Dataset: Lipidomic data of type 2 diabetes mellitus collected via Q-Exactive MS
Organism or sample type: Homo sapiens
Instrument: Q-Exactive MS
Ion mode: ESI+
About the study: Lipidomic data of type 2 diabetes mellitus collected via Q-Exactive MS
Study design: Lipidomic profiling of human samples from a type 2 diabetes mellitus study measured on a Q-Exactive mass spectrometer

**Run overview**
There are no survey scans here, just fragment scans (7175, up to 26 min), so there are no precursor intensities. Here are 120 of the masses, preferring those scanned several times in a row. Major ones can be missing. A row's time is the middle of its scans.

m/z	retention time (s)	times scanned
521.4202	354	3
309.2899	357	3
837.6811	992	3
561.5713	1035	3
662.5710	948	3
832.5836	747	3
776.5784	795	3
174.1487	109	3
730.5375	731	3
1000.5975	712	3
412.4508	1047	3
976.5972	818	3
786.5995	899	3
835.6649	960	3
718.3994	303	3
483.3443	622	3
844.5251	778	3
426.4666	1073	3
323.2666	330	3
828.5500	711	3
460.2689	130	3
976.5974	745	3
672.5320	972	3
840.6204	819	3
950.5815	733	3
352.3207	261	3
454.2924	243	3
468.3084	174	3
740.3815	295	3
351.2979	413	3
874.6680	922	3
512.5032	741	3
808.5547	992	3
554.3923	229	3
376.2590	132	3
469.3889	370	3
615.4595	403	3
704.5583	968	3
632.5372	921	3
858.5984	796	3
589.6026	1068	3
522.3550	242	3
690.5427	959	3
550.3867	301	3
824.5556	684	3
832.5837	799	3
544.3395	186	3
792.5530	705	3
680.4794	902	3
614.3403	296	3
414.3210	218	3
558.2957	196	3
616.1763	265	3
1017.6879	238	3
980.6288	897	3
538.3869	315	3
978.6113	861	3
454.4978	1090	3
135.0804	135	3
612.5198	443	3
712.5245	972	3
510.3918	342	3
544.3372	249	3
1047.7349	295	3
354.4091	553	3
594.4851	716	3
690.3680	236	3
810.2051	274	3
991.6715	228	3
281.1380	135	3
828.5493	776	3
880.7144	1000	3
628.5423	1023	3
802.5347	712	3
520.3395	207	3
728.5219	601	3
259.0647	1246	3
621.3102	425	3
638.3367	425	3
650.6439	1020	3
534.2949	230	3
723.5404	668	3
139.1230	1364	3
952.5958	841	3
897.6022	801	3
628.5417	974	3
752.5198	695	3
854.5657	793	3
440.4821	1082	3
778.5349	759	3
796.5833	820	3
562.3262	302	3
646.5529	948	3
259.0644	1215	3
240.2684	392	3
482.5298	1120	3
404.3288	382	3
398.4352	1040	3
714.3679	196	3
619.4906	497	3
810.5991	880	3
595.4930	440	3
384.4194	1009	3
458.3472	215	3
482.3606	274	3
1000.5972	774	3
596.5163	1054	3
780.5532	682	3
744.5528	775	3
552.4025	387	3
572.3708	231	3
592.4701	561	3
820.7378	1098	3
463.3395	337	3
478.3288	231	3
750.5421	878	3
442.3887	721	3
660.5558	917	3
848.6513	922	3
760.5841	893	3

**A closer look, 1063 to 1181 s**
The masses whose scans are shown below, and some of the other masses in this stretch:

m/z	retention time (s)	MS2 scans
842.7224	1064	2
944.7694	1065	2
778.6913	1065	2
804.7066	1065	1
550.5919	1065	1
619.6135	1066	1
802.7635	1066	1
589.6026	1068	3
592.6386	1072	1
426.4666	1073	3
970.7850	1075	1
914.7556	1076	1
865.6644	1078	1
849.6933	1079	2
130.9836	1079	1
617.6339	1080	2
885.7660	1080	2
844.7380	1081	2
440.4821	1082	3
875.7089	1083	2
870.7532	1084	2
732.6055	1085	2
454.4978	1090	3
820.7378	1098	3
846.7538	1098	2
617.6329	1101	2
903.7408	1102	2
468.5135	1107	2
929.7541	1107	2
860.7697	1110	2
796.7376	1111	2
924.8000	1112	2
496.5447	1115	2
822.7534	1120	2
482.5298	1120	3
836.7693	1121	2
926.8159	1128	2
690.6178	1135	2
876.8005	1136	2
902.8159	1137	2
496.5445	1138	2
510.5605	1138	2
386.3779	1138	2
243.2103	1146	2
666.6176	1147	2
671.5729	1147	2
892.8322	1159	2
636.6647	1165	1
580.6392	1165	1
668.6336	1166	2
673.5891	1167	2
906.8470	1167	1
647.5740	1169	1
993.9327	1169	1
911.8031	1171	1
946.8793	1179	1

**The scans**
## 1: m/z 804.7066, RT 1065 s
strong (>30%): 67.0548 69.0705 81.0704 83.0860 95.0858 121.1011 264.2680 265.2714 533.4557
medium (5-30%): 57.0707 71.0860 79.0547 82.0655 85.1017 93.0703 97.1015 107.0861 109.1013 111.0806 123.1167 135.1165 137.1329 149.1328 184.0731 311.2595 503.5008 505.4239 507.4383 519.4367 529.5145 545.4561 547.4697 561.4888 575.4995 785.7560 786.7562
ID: Composition C50H94NO6+; not identified further. Likely class: Glycerolipids.
Annotated peaks:
  561.4888 C36H65O4+
  545.4561 C35H61O4+
  311.2595 C19H35O3+
  149.1328 C11H17+
  137.1329 C10H17+
  135.1165 C10H15+
  123.1167 C9H15+
  121.1011 C9H13+
  111.0806 C7H11O+
  109.1013 C8H13+
  107.0861 C8H11+
  97.1015 C7H13+
  95.0858 C7H11+
  93.0703 C7H9+
  85.1017 C6H13+
  83.0860 C6H11+
  81.0704 C6H9+
  79.0547 C6H7+
  71.0860 C5H11+
  69.0705 C5H9+
  67.0548 C5H7+
  57.0707 C4H9+

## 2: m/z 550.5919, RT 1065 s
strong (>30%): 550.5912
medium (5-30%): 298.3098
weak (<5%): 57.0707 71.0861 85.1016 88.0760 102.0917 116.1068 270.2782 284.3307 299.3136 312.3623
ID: Composition C37H76NO+; not identified further.

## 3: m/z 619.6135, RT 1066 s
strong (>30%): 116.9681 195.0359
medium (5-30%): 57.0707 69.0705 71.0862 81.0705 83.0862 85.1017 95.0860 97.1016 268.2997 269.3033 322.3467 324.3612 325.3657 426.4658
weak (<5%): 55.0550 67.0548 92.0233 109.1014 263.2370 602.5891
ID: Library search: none. No formula scored well. By mass alone: 97.1016 C7H13+, 95.0860 C7H11+, 85.1017 C6H13+, 83.0862 C6H11+, 81.0705 C6H9+, 71.0862 C5H11+, 69.0705 C5H9+.

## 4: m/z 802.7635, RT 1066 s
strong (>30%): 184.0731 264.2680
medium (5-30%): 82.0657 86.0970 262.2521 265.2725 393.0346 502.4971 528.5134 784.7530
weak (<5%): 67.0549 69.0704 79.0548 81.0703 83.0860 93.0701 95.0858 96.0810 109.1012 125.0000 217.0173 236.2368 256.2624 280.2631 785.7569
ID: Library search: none. No formula scored well. By mass alone: 86.0970 C5H12N+, 82.0657 C5H8N+.

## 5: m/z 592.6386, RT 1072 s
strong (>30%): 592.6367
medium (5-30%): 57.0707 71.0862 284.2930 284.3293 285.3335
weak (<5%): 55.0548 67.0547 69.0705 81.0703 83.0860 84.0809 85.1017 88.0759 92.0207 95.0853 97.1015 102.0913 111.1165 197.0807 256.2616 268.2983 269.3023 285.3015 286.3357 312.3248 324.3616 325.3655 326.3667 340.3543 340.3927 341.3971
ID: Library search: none. No formula scored well. By mass alone: 102.0913 C5H12NO+, 97.1015 C7H13+, 95.0853 C7H11+, 88.0759 C4H10NO+, 85.1017 C6H13+, 84.0809 C5H10N+, 83.0860 C6H11+, 81.0703 C6H9+, 71.0862 C5H11+, 69.0705 C5H9+, 67.0547 C5H7+, 55.0548 C4H7+.

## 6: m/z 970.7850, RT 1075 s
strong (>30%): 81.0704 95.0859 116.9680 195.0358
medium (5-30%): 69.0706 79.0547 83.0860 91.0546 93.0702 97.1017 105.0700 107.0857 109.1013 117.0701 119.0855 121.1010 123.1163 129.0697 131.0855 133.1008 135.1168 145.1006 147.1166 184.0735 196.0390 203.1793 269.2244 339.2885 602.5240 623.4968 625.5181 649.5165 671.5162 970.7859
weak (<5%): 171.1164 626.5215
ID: Composition C63H104NO6+; not identified further. Likely class: Glycerolipids.
Annotated peaks:
  970.7859 C63H104NO6+ precursor
  203.1793 C15H23+
  171.1164 C13H15+
  147.1166 C11H15+
  145.1006 C11H13+
  135.1168 C10H15+
  133.1008 C10H13+
  131.0855 C10H11+
  129.0697 C10H9+
  123.1163 C9H15+
  121.1010 C9H13+
  119.0855 C9H11+
  117.0701 C9H9+
  109.1013 C8H13+
  107.0857 C8H11+
  105.0700 C8H9+
  97.1017 C7H13+
  95.0859 C7H11+
  93.0702 C7H9+
  91.0546 C7H7+
  83.0860 C6H11+
  81.0704 C6H9+
  79.0547 C6H7+
  69.0706 C5H9+

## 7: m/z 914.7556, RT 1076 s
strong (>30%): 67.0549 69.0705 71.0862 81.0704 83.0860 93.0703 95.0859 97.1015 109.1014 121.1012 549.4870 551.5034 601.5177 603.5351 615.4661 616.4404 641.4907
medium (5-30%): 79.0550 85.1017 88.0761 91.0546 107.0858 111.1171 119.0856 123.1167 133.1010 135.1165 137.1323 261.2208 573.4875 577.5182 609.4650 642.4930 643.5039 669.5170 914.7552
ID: Ion formula probably C60H100NO5+. Another ion of the same compound would help confirm this.
Annotated peaks:
  914.7552 C60H100NO5+ precursor
  615.4661 C41H61NO3+•
  603.5351 C39H71O4+
  573.4875 C37H65O4+
  551.5034 C35H67O4+
  137.1323 C10H17+
  135.1165 C10H15+
  133.1010 C10H13+
  123.1167 C9H15+
  121.1012 C9H13+
  119.0856 C9H11+
  111.1171 C8H15+
  109.1014 C8H13+
  107.0858 C8H11+
  97.1015 C7H13+
  95.0859 C7H11+
  93.0703 C7H9+
  91.0546 C7H7+
  88.0761 C4H10NO+
  85.1017 C6H13+
  83.0860 C6H11+
  81.0704 C6H9+
  79.0550 C6H7+
  71.0862 C5H11+
  69.0705 C5H9+
  67.0549 C5H7+

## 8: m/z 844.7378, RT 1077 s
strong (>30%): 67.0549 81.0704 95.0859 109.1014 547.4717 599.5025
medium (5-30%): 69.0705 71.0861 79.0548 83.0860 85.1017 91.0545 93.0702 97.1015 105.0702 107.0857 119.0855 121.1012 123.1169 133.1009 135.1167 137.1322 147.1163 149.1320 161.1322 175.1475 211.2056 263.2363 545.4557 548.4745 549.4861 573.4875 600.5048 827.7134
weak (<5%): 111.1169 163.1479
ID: Lipid: TG 50:4 (C53H94O6, [M+NH4]+).
Annotated peaks:
  827.7134 C53H95O6+ (loss of NH3)
  573.4875 C37H65O4+
  547.4717 C35H63O4+
  211.2056 C14H27O+
  163.1479 C12H19+
  161.1322 C12H17+
  149.1320 C11H17+
  147.1163 C11H15+
  137.1322 C10H17+
  135.1167 C10H15+
  133.1009 C10H13+
  123.1169 C9H15+
  121.1012 C9H13+
  119.0855 C9H11+
  111.1169 C8H15+
  109.1014 C8H13+
  107.0857 C8H11+
  105.0702 C8H9+
  97.1015 C7H13+
  95.0859 C7H11+
  93.0702 C7H9+
  91.0545 C7H7+
  85.1017 C6H13+
  83.0860 C6H11+
  81.0704 C6H9+
  79.0548 C6H7+
  71.0861 C5H11+
  69.0705 C5H9+
  67.0549 C5H7+

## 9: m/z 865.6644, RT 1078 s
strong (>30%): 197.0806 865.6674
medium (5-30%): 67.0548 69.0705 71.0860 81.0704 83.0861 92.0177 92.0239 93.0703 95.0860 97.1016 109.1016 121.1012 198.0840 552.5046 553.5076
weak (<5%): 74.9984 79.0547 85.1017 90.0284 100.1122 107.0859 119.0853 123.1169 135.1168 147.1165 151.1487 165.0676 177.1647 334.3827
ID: Elutes with scan 8, and together they fit one molecule, C53H94O6, as [M+NH4]+ there and [M+K]+ here. The ion is then C53H94KO6+.
Annotated peaks:
  865.6674 C53H94KO6+ precursor
  197.0806 C10H13O4+
  147.1165 C11H15+
  135.1168 C10H15+
  121.1012 C9H13+
  119.0853 C9H11+
  109.1016 C8H13+
  107.0859 C8H11+
  97.1016 C7H13+
  95.0860 C7H11+
  93.0703 C7H9+
  85.1017 C6H13+
  83.0861 C6H11+
  81.0704 C6H9+
  79.0547 C6H7+
  71.0860 C5H11+
  69.0705 C5H9+
  67.0548 C5H7+

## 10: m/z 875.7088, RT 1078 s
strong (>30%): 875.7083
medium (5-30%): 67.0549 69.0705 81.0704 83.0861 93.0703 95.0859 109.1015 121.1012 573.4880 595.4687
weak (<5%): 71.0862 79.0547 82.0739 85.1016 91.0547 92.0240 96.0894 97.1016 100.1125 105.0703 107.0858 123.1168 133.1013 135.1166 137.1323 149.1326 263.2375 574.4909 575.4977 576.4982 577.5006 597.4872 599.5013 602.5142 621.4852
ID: Ion formula probably C55H96NaO6+.
Annotated peaks:
  875.7083 C55H96NaO6+ precursor
  621.4852 C39H66NaO4+
  599.5013 C37H68NaO4+
  577.5006 C40H65O2+
  263.2375 C18H31O+
  149.1326 C11H17+
  137.1323 C10H17+
  135.1166 C10H15+
  133.1013 C10H13+
  123.1168 C9H15+
  121.1012 C9H13+
  109.1015 C8H13+
  107.0858 C8H11+
  105.0703 C8H9+
  97.1016 C7H13+
  95.0859 C7H11+
  93.0703 C7H9+
  91.0547 C7H7+
  85.1016 C6H13+
  83.0861 C6H11+
  81.0704 C6H9+
  79.0547 C6H7+
  71.0862 C5H11+
  69.0705 C5H9+
  67.0549 C5H7+

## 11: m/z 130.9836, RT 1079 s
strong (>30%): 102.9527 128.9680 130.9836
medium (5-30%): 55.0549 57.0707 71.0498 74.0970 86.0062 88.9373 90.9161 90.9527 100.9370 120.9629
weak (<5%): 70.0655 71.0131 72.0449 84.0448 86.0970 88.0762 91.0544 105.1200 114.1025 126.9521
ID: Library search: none. No formula scored well. Neutral losses: C2H4 to 102.9527, C3H6 to 88.9373.

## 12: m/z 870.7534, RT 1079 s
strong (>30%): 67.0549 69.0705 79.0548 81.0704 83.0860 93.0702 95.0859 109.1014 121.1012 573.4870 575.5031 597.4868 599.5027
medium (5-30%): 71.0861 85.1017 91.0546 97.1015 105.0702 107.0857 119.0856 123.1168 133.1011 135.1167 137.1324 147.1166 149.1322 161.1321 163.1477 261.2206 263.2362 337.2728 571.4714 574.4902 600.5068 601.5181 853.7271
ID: Lipid: TG 52:5 (C55H96O6, [M+NH4]+).
Annotated peaks:
  575.5031 C37H67O4+
  163.1477 C12H19+
  161.1321 C12H17+
  149.1322 C11H17+
  147.1166 C11H15+
  137.1324 C10H17+
  135.1167 C10H15+
  133.1011 C10H13+
  123.1168 C9H15+
  121.1012 C9H13+
  119.0856 C9H11+
  109.1014 C8H13+
  107.0857 C8H11+
  105.0702 C8H9+
  97.1015 C7H13+
  95.0859 C7H11+
  93.0702 C7H9+
  91.0546 C7H7+
  85.1017 C6H13+
  83.0860 C6H11+
  81.0704 C6H9+
  79.0548 C6H7+
  71.0861 C5H11+
  69.0705 C5H9+
  67.0549 C5H7+

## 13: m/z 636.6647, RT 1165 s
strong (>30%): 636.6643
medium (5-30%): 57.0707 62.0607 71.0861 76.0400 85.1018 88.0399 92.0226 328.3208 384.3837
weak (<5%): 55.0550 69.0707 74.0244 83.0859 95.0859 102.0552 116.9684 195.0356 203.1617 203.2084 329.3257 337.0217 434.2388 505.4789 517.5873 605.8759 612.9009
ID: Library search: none. No formula scored well. By mass alone: 102.0552 C4H8NO2+, 95.0859 C7H11+, 88.0399 C3H6NO2+, 85.1018 C6H13+, 83.0859 C6H11+, 76.0400 C2H6NO2+, 74.0244 C2H4NO2+, 71.0861 C5H11+, 62.0607 C2H8NO+.

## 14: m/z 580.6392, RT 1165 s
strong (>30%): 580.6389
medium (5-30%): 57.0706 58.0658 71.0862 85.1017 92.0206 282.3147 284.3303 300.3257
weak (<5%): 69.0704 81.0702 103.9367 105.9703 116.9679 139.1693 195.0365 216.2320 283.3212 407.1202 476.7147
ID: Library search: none. No formula scored well. By mass alone: 85.1017 C6H13+, 71.0862 C5H11+, 69.0704 C5H9+.

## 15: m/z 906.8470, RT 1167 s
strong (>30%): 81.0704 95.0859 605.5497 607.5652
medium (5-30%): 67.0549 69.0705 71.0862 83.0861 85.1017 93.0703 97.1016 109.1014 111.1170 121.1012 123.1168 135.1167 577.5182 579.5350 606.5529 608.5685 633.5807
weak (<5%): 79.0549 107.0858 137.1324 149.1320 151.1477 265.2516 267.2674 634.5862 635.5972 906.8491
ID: Lipid: TG 54:1 (C57H108O6, [M+NH4]+).
Annotated peaks:
  906.8491 C57H112NO6+ precursor
  579.5350 C37H71O4+
  137.1324 C10H17+
  135.1167 C10H15+
  123.1168 C9H15+
  121.1012 C9H13+
  111.1170 C8H15+
  109.1014 C8H13+
  107.0858 C8H11+
  97.1016 C7H13+
  95.0859 C7H11+
  93.0703 C7H9+
  85.1017 C6H13+
  83.0861 C6H11+
  81.0704 C6H9+
  79.0549 C6H7+
  71.0862 C5H11+
  69.0705 C5H9+
  67.0549 C5H7+

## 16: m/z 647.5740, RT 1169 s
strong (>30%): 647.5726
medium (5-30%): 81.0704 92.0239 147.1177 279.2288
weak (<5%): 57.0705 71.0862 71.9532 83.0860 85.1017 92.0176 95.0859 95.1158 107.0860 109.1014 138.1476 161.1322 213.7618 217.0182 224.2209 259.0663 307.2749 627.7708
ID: Ion formula probably C43H76NaO2+. A better scan would help confirm this.
Annotated peaks:
  647.5726 C43H76NaO2+ precursor
  161.1322 C12H17+
  147.1177 C11H15+
  109.1014 C8H13+
  107.0860 C8H11+
  95.0859 C7H11+
  85.1017 C6H13+
  83.0860 C6H11+
  81.0704 C6H9+
  71.0862 C5H11+
  57.0705 C4H9+

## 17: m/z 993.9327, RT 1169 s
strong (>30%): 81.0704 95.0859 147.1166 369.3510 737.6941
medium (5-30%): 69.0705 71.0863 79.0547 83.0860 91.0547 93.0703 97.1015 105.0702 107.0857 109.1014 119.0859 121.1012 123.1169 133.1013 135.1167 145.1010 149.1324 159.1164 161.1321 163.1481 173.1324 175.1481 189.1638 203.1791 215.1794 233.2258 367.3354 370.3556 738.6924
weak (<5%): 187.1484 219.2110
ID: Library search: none. No formula scored well. By mass alone: 173.1324 C13H17+, 163.1481 C12H19+, 149.1324 C11H17+, 135.1167 C10H15+, 133.1013 C10H13+, 123.1169 C9H15+, 121.1012 C9H13+, 119.0859 C9H11+, 109.1014 C8H13+, 107.0857 C8H11+, 105.0702 C8H9+, 97.1015 C7H13+, 95.0859 C7H11+, 93.0703 C7H9+, 91.0547 C7H7+, 83.0860 C6H11+, 81.0704 C6H9+, 79.0547 C6H7+, 69.0705 C5H9+.

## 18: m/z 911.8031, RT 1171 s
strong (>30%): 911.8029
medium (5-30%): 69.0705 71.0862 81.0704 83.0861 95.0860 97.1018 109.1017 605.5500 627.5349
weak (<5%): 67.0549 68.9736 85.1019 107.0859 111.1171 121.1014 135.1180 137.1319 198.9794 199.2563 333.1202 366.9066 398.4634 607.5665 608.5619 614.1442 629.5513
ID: Appears at about the same time as scan 15, and the two masses fit one molecule, C57H108O6, as [M+NH4]+ there and [M+Na]+ here. So this ion is probably C57H108NaO6+.
Annotated peaks:
  911.8029 C57H108NaO6+ precursor
  627.5349 C39H72NaO4+
  137.1319 C10H17+
  135.1180 C10H15+
  121.1014 C9H13+
  111.1171 C8H15+
  109.1017 C8H13+
  107.0859 C8H11+
  97.1018 C7H13+
  95.0860 C7H11+
  85.1019 C6H13+
  83.0861 C6H11+
  81.0704 C6H9+
  71.0862 C5H11+
  69.0705 C5H9+
  67.0549 C5H7+

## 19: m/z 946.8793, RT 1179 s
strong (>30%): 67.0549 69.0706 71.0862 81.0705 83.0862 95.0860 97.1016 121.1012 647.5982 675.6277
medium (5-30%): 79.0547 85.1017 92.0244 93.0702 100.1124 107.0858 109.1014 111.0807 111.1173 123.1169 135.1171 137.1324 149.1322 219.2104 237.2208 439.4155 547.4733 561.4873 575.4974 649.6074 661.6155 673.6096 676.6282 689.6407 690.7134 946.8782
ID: Composition C60H116NO6+; not identified further. Likely class: Glycerolipids.
Annotated peaks:
  946.8782 C60H116NO6+ precursor
  690.7134 C46H92NO2+
  661.6155 C43H81O4+
  647.5982 C42H79O4+
  561.4873 C36H65O4+
  547.4733 C35H63O4+
  439.4155 C28H55O3+
  219.2104 C16H27+
  149.1322 C11H17+
  137.1324 C10H17+
  135.1171 C10H15+
  123.1169 C9H15+
  121.1012 C9H13+
  111.1173 C8H15+
  111.0807 C7H11O+
  109.1014 C8H13+
  107.0858 C8H11+
  97.1016 C7H13+
  95.0860 C7H11+
  93.0702 C7H9+
  85.1017 C6H13+
  83.0862 C6H11+
  81.0705 C6H9+
  79.0547 C6H7+
  71.0862 C5H11+
  69.0706 C5H9+
  67.0549 C5H7+

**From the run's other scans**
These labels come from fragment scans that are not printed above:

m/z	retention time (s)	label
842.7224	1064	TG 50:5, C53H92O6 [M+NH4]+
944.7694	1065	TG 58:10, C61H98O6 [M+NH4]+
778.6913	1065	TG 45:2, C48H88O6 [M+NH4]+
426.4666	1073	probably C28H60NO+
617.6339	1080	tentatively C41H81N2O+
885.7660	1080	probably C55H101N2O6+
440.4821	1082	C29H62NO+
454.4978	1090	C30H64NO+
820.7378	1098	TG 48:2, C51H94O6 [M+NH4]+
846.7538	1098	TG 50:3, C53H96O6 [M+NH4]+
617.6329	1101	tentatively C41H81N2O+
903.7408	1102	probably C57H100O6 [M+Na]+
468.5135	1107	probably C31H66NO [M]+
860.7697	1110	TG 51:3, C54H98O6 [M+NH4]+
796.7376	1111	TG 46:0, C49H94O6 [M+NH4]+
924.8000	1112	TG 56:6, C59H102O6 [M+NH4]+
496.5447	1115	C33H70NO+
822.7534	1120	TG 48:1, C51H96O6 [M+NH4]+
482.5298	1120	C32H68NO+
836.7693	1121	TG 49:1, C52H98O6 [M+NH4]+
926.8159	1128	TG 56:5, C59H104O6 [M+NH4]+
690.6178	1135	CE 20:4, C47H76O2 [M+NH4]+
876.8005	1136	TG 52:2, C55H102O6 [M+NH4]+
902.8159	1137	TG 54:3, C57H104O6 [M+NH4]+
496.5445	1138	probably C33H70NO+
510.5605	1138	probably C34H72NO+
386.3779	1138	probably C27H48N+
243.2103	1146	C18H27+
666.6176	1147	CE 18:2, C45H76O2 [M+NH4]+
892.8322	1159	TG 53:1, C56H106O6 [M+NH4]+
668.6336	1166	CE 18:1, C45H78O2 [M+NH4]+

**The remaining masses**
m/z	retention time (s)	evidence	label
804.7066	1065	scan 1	C50H94NO6+
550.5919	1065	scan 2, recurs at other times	probably C37H76NO+ (perhaps background, or a peak's tail)
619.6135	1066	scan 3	not assigned
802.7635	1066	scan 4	not assigned
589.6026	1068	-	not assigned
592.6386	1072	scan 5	not assigned
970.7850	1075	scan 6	C63H104NO6+
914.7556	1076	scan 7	tentatively C60H100NO5+
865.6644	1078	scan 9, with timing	probably [M+K]+ of the molecule that gives 844.7380 (TG 50:4)
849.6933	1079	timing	probably [M+Na]+ of the molecule that gives 844.7380 (TG 50:4)
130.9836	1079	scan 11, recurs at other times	not assigned (perhaps background, or a peak's tail)
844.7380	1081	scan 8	TG 50:4, C53H94O6 [M+NH4]+
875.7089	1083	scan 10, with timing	probably [M+Na]+ of the molecule that gives 870.7532 (TG 52:5)
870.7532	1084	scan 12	TG 52:5, C55H96O6 [M+NH4]+
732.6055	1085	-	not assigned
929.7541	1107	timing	probably [M+Na]+ of the molecule that gives 924.8000 (TG 56:6)
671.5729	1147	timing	probably [M+Na]+ of the molecule that gives 666.6176 (CE 18:2)
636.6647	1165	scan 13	not assigned
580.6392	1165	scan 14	not assigned
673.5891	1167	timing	probably [M+Na]+ of the molecule that gives 668.6336 (CE 18:1)
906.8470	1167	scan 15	TG 54:1, C57H108O6 [M+NH4]+
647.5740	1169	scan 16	tentatively C43H76NaO2+
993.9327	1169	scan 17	not assigned
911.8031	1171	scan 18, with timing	probably [M+Na]+ of the molecule that gives 906.8470 (TG 54:1)
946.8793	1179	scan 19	C60H116NO6+

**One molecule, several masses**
- At 1081 s, 3 masses probably come from one molecule, TG 50:4 (C53H94O6): 844.7380 [M+NH4]+, 849.6933 [M+Na]+ and 865.6644 [M+K]+.
- At 1084 s, 2 masses probably come from one molecule, TG 52:5 (C55H96O6): 870.7532 [M+NH4]+ and 875.7089 [M+Na]+.
- At 1112 s, 2 masses probably come from one molecule, TG 56:6 (C59H102O6): 924.8000 [M+NH4]+ and 929.7541 [M+Na]+.
- At 1147 s, 2 masses probably come from one molecule, CE 18:2 (C45H76O2): 666.6176 [M+NH4]+ and 671.5729 [M+Na]+.
- At 1166 s, 2 masses probably come from one molecule, CE 18:1 (C45H78O2): 668.6336 [M+NH4]+ and 673.5891 [M+Na]+.
- At 1167 s, 2 masses probably come from one molecule, TG 54:1 (C57H108O6): 906.8470 [M+NH4]+ and 911.8031 [M+Na]+.